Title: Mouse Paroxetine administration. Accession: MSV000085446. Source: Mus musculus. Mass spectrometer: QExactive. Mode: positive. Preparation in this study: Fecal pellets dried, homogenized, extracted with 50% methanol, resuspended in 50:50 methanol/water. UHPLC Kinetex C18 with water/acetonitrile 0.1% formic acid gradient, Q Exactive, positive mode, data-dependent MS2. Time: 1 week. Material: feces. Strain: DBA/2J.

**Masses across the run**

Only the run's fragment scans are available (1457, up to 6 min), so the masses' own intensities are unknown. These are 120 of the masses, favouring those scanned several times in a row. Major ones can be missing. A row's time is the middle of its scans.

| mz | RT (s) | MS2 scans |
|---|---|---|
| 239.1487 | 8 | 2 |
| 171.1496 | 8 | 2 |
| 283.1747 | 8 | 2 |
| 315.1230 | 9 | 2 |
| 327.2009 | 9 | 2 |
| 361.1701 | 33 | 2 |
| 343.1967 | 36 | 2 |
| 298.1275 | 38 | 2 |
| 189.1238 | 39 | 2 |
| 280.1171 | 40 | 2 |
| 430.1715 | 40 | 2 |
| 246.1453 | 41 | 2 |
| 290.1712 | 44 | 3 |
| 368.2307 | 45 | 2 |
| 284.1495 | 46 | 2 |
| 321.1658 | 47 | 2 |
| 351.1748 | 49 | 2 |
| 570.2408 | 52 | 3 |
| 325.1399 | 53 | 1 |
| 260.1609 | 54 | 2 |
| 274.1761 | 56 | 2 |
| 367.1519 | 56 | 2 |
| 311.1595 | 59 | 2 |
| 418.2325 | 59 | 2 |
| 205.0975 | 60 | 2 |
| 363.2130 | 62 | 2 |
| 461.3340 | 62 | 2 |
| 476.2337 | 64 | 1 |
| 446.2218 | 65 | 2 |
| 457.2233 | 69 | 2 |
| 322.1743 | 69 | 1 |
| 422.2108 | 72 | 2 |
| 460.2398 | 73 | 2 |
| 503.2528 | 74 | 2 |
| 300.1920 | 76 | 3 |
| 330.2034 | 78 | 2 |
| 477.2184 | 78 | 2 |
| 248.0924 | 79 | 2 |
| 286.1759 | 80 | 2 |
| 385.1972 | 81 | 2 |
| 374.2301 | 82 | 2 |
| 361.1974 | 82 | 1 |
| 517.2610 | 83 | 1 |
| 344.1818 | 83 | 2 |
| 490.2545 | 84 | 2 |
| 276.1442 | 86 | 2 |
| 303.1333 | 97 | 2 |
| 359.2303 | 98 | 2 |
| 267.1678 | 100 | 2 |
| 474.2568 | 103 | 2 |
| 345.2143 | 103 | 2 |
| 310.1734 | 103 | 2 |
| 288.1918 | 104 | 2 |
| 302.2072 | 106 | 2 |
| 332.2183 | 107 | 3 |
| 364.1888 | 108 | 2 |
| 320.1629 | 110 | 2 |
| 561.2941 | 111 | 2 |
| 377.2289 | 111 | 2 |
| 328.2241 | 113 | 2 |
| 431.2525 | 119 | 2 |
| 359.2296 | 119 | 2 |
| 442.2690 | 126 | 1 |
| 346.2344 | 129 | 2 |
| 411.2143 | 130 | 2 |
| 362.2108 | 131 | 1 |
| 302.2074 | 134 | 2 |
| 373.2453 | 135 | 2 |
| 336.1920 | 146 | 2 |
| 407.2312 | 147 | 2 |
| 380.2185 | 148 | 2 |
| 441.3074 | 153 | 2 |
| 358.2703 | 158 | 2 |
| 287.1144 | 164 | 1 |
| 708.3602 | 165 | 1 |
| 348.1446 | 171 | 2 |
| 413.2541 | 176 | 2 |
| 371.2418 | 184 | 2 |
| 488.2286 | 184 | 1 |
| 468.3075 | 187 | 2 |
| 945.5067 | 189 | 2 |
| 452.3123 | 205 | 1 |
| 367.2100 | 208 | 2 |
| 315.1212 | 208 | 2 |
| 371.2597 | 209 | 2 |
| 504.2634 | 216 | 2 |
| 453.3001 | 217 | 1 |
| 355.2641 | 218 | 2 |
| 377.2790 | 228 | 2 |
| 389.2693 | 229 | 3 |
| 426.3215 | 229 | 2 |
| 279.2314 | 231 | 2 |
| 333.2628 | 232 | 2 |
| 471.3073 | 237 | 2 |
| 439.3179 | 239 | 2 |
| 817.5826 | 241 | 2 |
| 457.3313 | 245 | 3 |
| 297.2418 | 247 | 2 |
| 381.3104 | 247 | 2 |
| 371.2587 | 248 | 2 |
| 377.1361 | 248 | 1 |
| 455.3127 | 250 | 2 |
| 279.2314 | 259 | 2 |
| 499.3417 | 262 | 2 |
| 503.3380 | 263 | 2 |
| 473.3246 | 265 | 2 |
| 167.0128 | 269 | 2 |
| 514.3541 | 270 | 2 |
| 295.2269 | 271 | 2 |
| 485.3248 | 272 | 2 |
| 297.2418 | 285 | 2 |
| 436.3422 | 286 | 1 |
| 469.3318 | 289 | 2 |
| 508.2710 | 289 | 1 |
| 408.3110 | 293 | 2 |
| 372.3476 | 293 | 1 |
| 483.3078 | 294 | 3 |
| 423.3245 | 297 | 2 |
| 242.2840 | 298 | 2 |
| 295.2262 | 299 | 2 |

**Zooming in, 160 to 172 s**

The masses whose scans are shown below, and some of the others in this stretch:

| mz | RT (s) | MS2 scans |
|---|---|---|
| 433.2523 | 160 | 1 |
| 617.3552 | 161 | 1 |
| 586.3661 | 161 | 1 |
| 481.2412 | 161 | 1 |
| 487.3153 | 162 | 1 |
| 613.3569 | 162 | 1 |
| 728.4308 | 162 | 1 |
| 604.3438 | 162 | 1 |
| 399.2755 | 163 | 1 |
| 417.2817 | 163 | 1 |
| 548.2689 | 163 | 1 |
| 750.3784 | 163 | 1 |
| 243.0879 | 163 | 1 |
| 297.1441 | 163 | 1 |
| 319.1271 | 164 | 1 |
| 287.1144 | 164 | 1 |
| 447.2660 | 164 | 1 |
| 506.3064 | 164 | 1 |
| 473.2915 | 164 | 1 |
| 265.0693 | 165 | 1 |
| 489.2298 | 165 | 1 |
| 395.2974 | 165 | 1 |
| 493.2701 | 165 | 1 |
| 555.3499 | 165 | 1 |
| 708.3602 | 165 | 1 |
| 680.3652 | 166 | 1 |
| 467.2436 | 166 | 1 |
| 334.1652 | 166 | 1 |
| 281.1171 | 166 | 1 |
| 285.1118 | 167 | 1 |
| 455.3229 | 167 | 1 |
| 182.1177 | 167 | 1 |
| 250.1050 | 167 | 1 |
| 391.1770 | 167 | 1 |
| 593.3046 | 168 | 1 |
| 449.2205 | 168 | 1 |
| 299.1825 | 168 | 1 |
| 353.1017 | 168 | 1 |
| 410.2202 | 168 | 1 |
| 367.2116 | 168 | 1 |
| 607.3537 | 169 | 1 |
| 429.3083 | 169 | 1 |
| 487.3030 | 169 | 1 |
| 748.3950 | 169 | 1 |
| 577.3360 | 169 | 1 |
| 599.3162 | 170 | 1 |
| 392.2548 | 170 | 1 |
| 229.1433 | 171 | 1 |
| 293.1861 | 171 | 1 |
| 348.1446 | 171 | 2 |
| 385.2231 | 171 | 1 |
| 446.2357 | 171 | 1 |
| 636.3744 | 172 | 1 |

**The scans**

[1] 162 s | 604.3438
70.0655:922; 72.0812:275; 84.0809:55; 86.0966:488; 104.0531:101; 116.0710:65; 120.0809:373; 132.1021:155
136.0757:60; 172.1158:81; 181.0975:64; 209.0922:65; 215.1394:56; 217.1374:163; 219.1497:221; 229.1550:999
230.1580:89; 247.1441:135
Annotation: Small ions: 116.0710 C5H10NO2+, 86.0966 C5H12N+, 84.0809 C5H10N+, 72.0812 C4H10N+, 70.0655 C4H8N+.

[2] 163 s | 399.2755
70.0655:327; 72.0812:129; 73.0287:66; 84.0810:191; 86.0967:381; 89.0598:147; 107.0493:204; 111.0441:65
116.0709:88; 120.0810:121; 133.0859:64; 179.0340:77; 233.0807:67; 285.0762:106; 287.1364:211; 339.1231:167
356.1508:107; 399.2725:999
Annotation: Small ions: 116.0709 C5H10NO2+, 89.0598 C4H9O2+, 86.0967 C5H12N+, 84.0810 C5H10N+, 73.0287 C3H5O2+, 72.0812 C4H10N+, 70.0655 C4H8N+.

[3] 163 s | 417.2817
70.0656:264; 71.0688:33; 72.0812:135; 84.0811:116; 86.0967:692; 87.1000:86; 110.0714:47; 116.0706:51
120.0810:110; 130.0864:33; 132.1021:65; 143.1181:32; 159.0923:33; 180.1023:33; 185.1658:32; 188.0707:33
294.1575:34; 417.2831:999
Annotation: Small ions: 116.0706 C5H10NO2+, 86.0967 C5H12N+, 84.0811 C5H10N+, 72.0812 C4H10N+, 70.0656 C4H8N+.

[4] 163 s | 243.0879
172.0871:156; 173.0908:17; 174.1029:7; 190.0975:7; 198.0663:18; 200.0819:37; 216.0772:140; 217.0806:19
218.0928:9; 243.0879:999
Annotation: Neutral formula C12H10N4O2 ([M+H]+); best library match lumichrome, SMILES Cc1cc2nc3[nH]c(=O)[nH]c(=O)c3nc2cc1C.
Assigned peaks:
  m/z 172.0871 C10H10N3+ (loss of C2HNO2)
  m/z 198.0663 C11H8N3O+ (loss of CH3NO)
  m/z 200.0819 C11H10N3O+ (loss of HNCO)
  m/z 216.0772 C11H10N3O2+ (loss of HCN)
  m/z 243.0879 precursor

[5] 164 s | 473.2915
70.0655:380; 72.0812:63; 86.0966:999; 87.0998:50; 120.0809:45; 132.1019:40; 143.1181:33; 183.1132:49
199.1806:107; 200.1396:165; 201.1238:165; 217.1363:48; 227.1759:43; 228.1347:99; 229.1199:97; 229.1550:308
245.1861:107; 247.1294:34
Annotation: Small ions: 86.0966 C5H12N+, 72.0812 C4H10N+, 70.0655 C4H8N+.

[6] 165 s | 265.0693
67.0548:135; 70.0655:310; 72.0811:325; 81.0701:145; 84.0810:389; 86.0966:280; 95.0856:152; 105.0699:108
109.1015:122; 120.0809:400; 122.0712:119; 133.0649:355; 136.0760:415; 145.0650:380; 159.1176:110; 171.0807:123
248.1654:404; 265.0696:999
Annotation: Elutes with scan 4, and together they fit one molecule, C12H10N4O2, as [M+H]+ there and [M+Na]+ here. So this ion is probably C12H10N4NaO2+.

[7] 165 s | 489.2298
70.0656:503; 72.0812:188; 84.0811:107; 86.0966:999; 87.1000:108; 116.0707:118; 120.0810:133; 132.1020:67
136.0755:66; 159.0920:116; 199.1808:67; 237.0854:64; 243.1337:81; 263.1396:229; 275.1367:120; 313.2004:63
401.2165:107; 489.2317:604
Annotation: Small ions: 159.0920 C10H11N2+, 116.0707 C5H10NO2+, 86.0966 C5H12N+, 84.0811 C5H10N+, 72.0812 C4H10N+, 70.0656 C4H8N+.

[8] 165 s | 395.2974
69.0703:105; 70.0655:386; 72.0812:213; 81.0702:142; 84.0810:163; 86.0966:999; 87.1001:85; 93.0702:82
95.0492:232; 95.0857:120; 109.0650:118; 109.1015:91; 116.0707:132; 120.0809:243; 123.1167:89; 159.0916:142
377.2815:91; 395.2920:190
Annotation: Small ions: 159.0916 C10H11N2+, 123.1167 C9H15+, 116.0707 C5H10NO2+, 109.1015 C8H13+, 95.0857 C7H11+, 93.0702 C7H9+, 86.0966 C5H12N+, 84.0810 C5H10N+, 81.0702 C6H9+, 72.0812 C4H10N+, 70.0655 C4H8N+, 69.0703 C5H9+.

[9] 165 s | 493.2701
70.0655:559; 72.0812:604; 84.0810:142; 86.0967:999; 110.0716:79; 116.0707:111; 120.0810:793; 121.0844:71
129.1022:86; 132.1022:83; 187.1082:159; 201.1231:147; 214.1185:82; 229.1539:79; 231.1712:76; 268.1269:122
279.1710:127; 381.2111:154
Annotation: Likely formula C24H36N4O7 ([M+H]+, ion C24H37N4O7+). (p = 0.80).
Assigned peaks:
  m/z 70.0655 C4H8N+
  m/z 72.0812 C4H10N+
  m/z 84.0810 C5H10N+
  m/z 86.0967 C5H12N+
  m/z 110.0716 C5H8N3+
  m/z 116.0707 C5H10NO2+
  m/z 132.1022 C6H14NO2+
  m/z 187.1082 C8H15N2O3+
  m/z 201.1231 C9H17N2O3+
  m/z 214.1185 C9H16N3O3+
  m/z 229.1539 C11H21N2O3+
  m/z 231.1712 C11H23N2O3+
  m/z 279.1710 C15H23N2O3+

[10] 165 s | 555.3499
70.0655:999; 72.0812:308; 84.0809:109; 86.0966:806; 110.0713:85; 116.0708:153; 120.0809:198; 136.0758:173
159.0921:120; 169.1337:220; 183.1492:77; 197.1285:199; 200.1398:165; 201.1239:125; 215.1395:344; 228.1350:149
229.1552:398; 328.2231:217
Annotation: Likely formula C26H46N6O7 ([M+H]+, ion C26H47N6O7+). (p = 0.95).
Assigned peaks:
  m/z 70.0655 C4H8N+
  m/z 72.0812 C4H10N+
  m/z 84.0809 C5H10N+
  m/z 86.0966 C5H12N+
  m/z 110.0713 C5H8N3+
  m/z 116.0708 C5H10NO2+
  m/z 136.0758 C8H10NO+
  m/z 159.0921 C10H11N2+
  m/z 169.1337 C9H17N2O+
  m/z 183.1492 C10H19N2O+
  m/z 197.1285 C10H17N2O2+
  m/z 200.1398 C9H18N3O2+
  m/z 201.1239 C9H17N2O3+
  m/z 215.1395 C10H19N2O3+
  m/z 228.1350 C10H18N3O3+
  m/z 229.1552 C11H21N2O3+
  m/z 328.2231 C16H30N3O4+

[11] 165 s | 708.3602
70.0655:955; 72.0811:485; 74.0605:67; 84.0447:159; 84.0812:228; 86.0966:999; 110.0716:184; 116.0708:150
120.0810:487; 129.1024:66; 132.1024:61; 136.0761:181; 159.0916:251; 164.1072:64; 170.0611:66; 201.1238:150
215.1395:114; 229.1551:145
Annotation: Small ions: 159.0916 C10H11N2+, 132.1024 C6H14NO2+, 116.0708 C5H10NO2+, 86.0966 C5H12N+, 84.0812 C5H10N+, 84.0447 C4H6NO+, 74.0605 C3H8NO+, 72.0811 C4H10N+, 70.0655 C4H8N+.

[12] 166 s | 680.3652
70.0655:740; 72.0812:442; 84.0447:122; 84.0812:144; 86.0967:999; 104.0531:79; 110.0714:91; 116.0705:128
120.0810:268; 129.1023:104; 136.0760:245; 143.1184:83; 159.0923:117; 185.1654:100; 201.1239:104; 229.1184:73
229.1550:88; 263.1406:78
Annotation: Small ions: 143.1184 C7H15N2O+, 116.0705 C5H10NO2+, 86.0967 C5H12N+, 84.0812 C5H10N+, 84.0447 C4H6NO+, 72.0812 C4H10N+, 70.0655 C4H8N+.

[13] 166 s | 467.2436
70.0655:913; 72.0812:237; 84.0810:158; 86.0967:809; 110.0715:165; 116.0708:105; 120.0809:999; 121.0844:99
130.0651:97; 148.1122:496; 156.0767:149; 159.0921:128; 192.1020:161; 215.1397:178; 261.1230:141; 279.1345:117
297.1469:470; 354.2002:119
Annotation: Small ions: 159.0921 C10H11N2+, 148.1122 C10H14N+, 130.0651 C9H8N+, 116.0708 C5H10NO2+, 86.0967 C5H12N+, 84.0810 C5H10N+, 72.0812 C4H10N+, 70.0655 C4H8N+.

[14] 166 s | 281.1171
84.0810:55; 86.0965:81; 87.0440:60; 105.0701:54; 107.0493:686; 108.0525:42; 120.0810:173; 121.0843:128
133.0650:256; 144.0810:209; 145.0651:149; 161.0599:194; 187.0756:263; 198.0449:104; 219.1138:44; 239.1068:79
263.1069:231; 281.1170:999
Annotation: Losses from the precursor: H2O to 263.1069, C2H2O to 239.1068. Small ions: 144.0810 C10H10N+, 105.0701 C8H9+, 87.0440 C4H7O2+, 86.0965 C5H12N+, 84.0810 C5H10N+.

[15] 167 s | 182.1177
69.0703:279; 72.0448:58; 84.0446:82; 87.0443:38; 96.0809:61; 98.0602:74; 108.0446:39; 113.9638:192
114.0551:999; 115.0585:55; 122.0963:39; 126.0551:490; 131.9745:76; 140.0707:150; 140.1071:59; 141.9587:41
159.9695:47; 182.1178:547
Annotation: Likely formula C10H15NO2 ([M+H]+, ion C10H16NO2+). (p = 0.88).
Assigned peaks:
  m/z 69.0703 C5H9+
  m/z 72.0448 C3H6NO+
  m/z 84.0446 C4H6NO+ (loss of C6H10O)
  m/z 96.0809 C6H10N+ (loss of C4H6O2)
  m/z 98.0602 C5H8NO+ (loss of C5H8O)
  m/z 114.0551 C5H8NO2+ (loss of C5H8)
  m/z 126.0551 C6H8NO2+ (loss of C4H8)
  m/z 140.0707 C7H10NO2+ (loss of C3H6)
  m/z 140.1071 C8H14NO+ (loss of C2H2O)
  m/z 182.1178 precursor

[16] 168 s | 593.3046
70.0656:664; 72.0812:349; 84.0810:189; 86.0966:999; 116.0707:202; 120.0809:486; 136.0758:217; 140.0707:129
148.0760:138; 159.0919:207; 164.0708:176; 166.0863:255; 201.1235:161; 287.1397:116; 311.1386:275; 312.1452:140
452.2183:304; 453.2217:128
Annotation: Appears at about the same time as scan 10, and the two masses fit one molecule, C26H46N6O7, as [M+H]+ there and [M+K]+ here. The ion is then C26H46KN6O7+.
Assigned peaks:
  m/z 70.0656 C4H8N+
  m/z 72.0812 C4H10N+
  m/z 84.0810 C5H10N+
  m/z 86.0966 C5H12N+
  m/z 116.0707 C5H10NO2+
  m/z 136.0758 C8H10NO+
  m/z 140.0707 C7H10NO2+
  m/z 148.0760 C9H10NO+
  m/z 159.0919 C10H11N2+
  m/z 164.0708 C9H10NO2+
  m/z 166.0863 C9H12NO2+

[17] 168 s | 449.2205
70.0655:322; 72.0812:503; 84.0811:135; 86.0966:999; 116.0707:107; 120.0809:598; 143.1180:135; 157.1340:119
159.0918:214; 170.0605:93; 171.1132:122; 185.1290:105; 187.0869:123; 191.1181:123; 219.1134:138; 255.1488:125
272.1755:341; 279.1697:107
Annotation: [M+H]+ of C22H32N4O4S; a weak lead is CSCCC(NC(=O)C(Cc1c[nH]c2ccccc12)NC(=O)C(N)CC(C)C)C(=O)O or something close to it. (p = 0.52).
Assigned peaks:
  m/z 70.0655 C4H8N+
  m/z 72.0812 C4H10N+
  m/z 84.0811 C5H10N+
  m/z 86.0966 C5H12N+
  m/z 116.0707 C5H10NO2+
  m/z 143.1180 C7H15N2O+
  m/z 157.1340 C8H17N2O+
  m/z 159.0918 C10H11N2+
  m/z 171.1132 C8H15N2O2+
  m/z 185.1290 C9H17N2O2+
  m/z 187.0869 C11H11N2O+
  m/z 191.1181 C11H15N2O+
  m/z 219.1134 C12H15N2O2+
  m/z 272.1755 C16H22N3O+
  m/z 279.1697 C15H23N2O3+

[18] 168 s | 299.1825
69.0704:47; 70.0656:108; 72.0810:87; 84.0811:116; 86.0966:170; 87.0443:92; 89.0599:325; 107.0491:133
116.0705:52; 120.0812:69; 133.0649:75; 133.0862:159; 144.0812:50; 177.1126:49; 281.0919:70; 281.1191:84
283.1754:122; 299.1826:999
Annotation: Small ions: 89.0599 C4H9O2+, 87.0443 C4H7O2+, 86.0966 C5H12N+, 84.0811 C5H10N+, 72.0810 C4H10N+, 70.0656 C4H8N+, 69.0704 C5H9+.

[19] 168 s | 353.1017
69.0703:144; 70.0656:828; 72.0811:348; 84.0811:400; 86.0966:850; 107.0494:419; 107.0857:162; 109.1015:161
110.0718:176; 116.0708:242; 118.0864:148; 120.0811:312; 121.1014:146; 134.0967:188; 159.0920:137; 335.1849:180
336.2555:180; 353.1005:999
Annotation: Small ions: 159.0920 C10H11N2+, 134.0967 C9H12N+, 121.1014 C9H13+, 118.0864 C5H12NO2+, 116.0708 C5H10NO2+, 109.1015 C8H13+, 107.0857 C8H11+, 86.0966 C5H12N+, 84.0811 C5H10N+, 72.0811 C4H10N+, 70.0656 C4H8N+, 69.0703 C5H9+. Formula candidates: C12H21N2O8S+ 0.11.

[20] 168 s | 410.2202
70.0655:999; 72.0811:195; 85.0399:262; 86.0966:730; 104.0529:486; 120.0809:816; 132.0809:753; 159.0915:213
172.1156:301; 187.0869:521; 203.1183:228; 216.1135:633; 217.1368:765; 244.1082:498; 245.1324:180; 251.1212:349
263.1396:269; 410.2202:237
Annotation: Small ions: 159.0915 C10H11N2+, 132.0809 C9H10N+, 86.0966 C5H12N+, 85.0399 C3H5N2O+, 72.0811 C4H10N+, 70.0655 C4H8N+.

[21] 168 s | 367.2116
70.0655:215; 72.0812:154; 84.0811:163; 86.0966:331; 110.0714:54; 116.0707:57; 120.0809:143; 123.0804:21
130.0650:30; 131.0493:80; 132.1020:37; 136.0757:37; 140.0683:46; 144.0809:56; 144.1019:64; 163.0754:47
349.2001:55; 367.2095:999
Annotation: Losses from the precursor: H2O to 349.2001. Small ions: 144.0809 C10H10N+, 130.0650 C9H8N+, 116.0707 C5H10NO2+, 86.0966 C5H12N+, 84.0811 C5H10N+, 72.0812 C4H10N+, 70.0655 C4H8N+.

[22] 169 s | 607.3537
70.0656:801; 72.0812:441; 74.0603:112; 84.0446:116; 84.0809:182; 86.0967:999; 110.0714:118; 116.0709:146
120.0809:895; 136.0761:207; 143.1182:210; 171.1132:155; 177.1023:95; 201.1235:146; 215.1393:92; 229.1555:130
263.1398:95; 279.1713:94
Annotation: Small ions: 136.0761 C8H10NO+, 116.0709 C5H10NO2+, 86.0967 C5H12N+, 84.0809 C5H10N+, 84.0446 C4H6NO+, 74.0603 C3H8NO+, 72.0812 C4H10N+, 70.0656 C4H8N+.

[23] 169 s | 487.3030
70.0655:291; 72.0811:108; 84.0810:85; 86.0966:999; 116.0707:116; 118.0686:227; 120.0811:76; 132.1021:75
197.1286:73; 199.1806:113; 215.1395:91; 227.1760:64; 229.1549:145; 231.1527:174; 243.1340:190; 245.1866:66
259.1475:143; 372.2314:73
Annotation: Small ions: 116.0707 C5H10NO2+, 86.0966 C5H12N+, 84.0810 C5H10N+, 72.0811 C4H10N+, 70.0655 C4H8N+.

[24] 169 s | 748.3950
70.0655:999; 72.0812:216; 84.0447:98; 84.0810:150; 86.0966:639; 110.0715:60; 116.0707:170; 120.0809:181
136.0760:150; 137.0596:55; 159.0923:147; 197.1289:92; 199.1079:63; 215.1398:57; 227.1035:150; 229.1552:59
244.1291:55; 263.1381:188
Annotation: Small ions: 116.0707 C5H10NO2+, 86.0966 C5H12N+, 84.0810 C5H10N+, 84.0447 C4H6NO+, 72.0812 C4H10N+, 70.0655 C4H8N+.

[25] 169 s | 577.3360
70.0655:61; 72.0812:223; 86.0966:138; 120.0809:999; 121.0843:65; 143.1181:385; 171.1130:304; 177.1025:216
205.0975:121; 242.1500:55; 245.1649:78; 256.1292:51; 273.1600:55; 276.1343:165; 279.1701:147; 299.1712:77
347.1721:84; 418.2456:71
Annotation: Comes out with scan 10, and together they fit one molecule, C26H46N6O7, as [M+H]+ there and [M+Na]+ here. Going by this scan only: Likely formula C28H44N6O7 ([M+H]+, ion C28H45N6O7+). (p = 0.88).
Assigned peaks:
  m/z 70.0655 C4H8N+
  m/z 72.0812 C4H10N+
  m/z 86.0966 C5H12N+
  m/z 143.1181 C7H15N2O+
  m/z 171.1130 C8H15N2O2+
  m/z 177.1025 C10H13N2O+
  m/z 205.0975 C11H13N2O2+
  m/z 242.1500 C11H20N3O3+
  m/z 245.1649 C15H21N2O+
  m/z 256.1292 C11H18N3O4+
  m/z 273.1600 C16H21N2O2+
  m/z 276.1343 C14H18N3O3+
  m/z 279.1701 C15H23N2O3+
  m/z 299.1712 C13H23N4O4+
  m/z 347.1721 C17H23N4O4+
  m/z 418.2456 C21H32N5O4+

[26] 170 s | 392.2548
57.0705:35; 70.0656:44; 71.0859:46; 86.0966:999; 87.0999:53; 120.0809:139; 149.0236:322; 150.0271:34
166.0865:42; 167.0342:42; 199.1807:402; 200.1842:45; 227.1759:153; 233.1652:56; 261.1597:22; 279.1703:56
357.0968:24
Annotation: [M+H]+ of C21H33N3O4; a weak lead is Leu-Leu-Phe, CC(C)CC(N)C(=O)NC(CC(C)C)C(=O)NC(Cc1ccccc1)C(=O)O or something close to it. (p = 0.52). Likely class: Polypeptides.
Structure candidates for C21H33N3O4 [M+H]+, most likely first:
  Leu-Leu-Phe, CC(C)CC(N)C(=O)NC(CC(C)C)C(=O)NC(Cc1ccccc1)C(=O)O (23%)
  Leu-Ile-Phe, CCC(C)C(NC(=O)C(N)CC(C)C)C(=O)NC(Cc1ccccc1)C(=O)O (10%)
  Ile-Leu-Phe, CCC(C)C(N)C(=O)NC(CC(C)C)C(=O)NC(Cc1ccccc1)C(=O)O (6%)
  Ile-Ile-Phe, CCC(C)C(N)C(=O)NC(C(=O)NC(Cc1ccccc1)C(=O)O)C(C)CC (6%)
  none of these (55%)
Assigned peaks:
  m/z 70.0656 C4H8N+
  m/z 71.0859 C5H11+
  m/z 86.0966 C5H12N+
  m/z 149.0236 C8H5O3+
  m/z 166.0865 C9H12NO2+
  m/z 167.0342 C8H7O4+
  m/z 199.1807 C11H23N2O+
  m/z 227.1759 C12H23N2O2+
  m/z 233.1652 C14H21N2O+
  m/z 279.1703 C15H23N2O3+

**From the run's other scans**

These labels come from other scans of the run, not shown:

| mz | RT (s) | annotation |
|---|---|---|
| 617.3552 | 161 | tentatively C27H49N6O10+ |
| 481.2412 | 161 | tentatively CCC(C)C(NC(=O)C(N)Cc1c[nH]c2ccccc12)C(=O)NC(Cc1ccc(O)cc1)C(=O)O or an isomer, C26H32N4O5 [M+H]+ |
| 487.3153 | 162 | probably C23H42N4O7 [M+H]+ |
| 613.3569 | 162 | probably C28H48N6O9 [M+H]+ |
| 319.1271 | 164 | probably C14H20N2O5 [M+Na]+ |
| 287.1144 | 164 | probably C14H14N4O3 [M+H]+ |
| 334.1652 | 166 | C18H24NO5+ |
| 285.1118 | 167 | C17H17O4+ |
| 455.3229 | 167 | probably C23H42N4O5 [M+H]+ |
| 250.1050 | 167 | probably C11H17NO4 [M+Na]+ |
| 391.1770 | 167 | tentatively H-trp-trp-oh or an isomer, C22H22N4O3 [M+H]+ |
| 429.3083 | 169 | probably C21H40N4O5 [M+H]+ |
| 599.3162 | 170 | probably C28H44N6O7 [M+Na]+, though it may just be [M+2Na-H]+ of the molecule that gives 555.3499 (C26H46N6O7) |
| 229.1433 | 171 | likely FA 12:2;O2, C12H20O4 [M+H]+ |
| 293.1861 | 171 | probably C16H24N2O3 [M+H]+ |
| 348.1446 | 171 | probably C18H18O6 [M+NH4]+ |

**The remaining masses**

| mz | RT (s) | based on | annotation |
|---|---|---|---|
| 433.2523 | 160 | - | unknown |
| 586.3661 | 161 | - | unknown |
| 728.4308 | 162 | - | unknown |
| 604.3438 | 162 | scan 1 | unknown |
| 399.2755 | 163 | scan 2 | unknown |
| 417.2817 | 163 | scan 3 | unknown |
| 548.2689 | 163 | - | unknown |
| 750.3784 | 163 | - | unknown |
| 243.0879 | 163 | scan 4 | putatively lumichrome, C12H10N4O2 [M+H]+ |
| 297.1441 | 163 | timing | probably [M+H]+ of the molecule that gives 319.1271 (C14H20N2O5) |
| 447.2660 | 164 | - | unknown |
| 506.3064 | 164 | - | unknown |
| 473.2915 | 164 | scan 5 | unknown |
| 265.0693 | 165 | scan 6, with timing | probably [M+Na]+ of the molecule that gives 243.0879 (putatively lumichrome) |
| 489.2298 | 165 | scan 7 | unknown |
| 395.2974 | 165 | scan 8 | unknown |
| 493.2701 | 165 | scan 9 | probably C24H36N4O7 [M+H]+ |
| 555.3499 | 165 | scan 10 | probably C26H46N6O7 [M+H]+ |
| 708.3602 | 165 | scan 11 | unknown |
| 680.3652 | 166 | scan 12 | unknown |
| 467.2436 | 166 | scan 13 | unknown |
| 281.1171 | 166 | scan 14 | unknown |
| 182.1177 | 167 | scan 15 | probably C10H15NO2 [M+H]+ |
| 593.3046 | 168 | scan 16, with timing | probably [M+K]+ of the molecule that gives 555.3499 (C26H46N6O7) |
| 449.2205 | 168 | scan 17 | tentatively CSCCC(NC(=O)C(Cc1c[nH]c2ccccc12)NC(=O)C(N)CC(C)C)C(=O)O or an isomer, C22H32N4O4S [M+H]+ |
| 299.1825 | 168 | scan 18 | unknown |
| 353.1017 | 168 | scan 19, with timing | probably [M+Na]+ of the molecule that gives 348.1446 (C18H18O6) |
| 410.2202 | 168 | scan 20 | unknown |
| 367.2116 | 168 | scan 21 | unknown |
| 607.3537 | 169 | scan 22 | unknown |
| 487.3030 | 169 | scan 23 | unknown |
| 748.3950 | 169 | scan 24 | unknown |
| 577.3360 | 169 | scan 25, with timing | probably C28H44N6O7 [M+H]+, though it may just be [M+Na]+ of the molecule that gives 555.3499 (C26H46N6O7) |
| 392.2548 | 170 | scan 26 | tentatively Leu-Leu-Phe or an isomer, C21H33N3O4 [M+H]+ |
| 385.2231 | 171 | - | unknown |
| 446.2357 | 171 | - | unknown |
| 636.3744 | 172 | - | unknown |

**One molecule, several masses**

- At 163 s, 2 masses probably come from one molecule, putatively lumichrome (C12H10N4O2): 243.0879 [M+H]+ and 265.0693 [M+Na]+.
- At 164 s, 2 masses probably come from one molecule, C14H20N2O5: 319.1271 [M+Na]+ and 297.1441 [M+H]+.
- At 165 s, 2 masses probably come from one molecule, C26H46N6O7: 555.3499 [M+H]+ and 593.3046 [M+K]+.
- At 171 s, 2 masses probably come from one molecule, C18H18O6: 348.1446 [M+NH4]+ and 353.1017 [M+Na]+.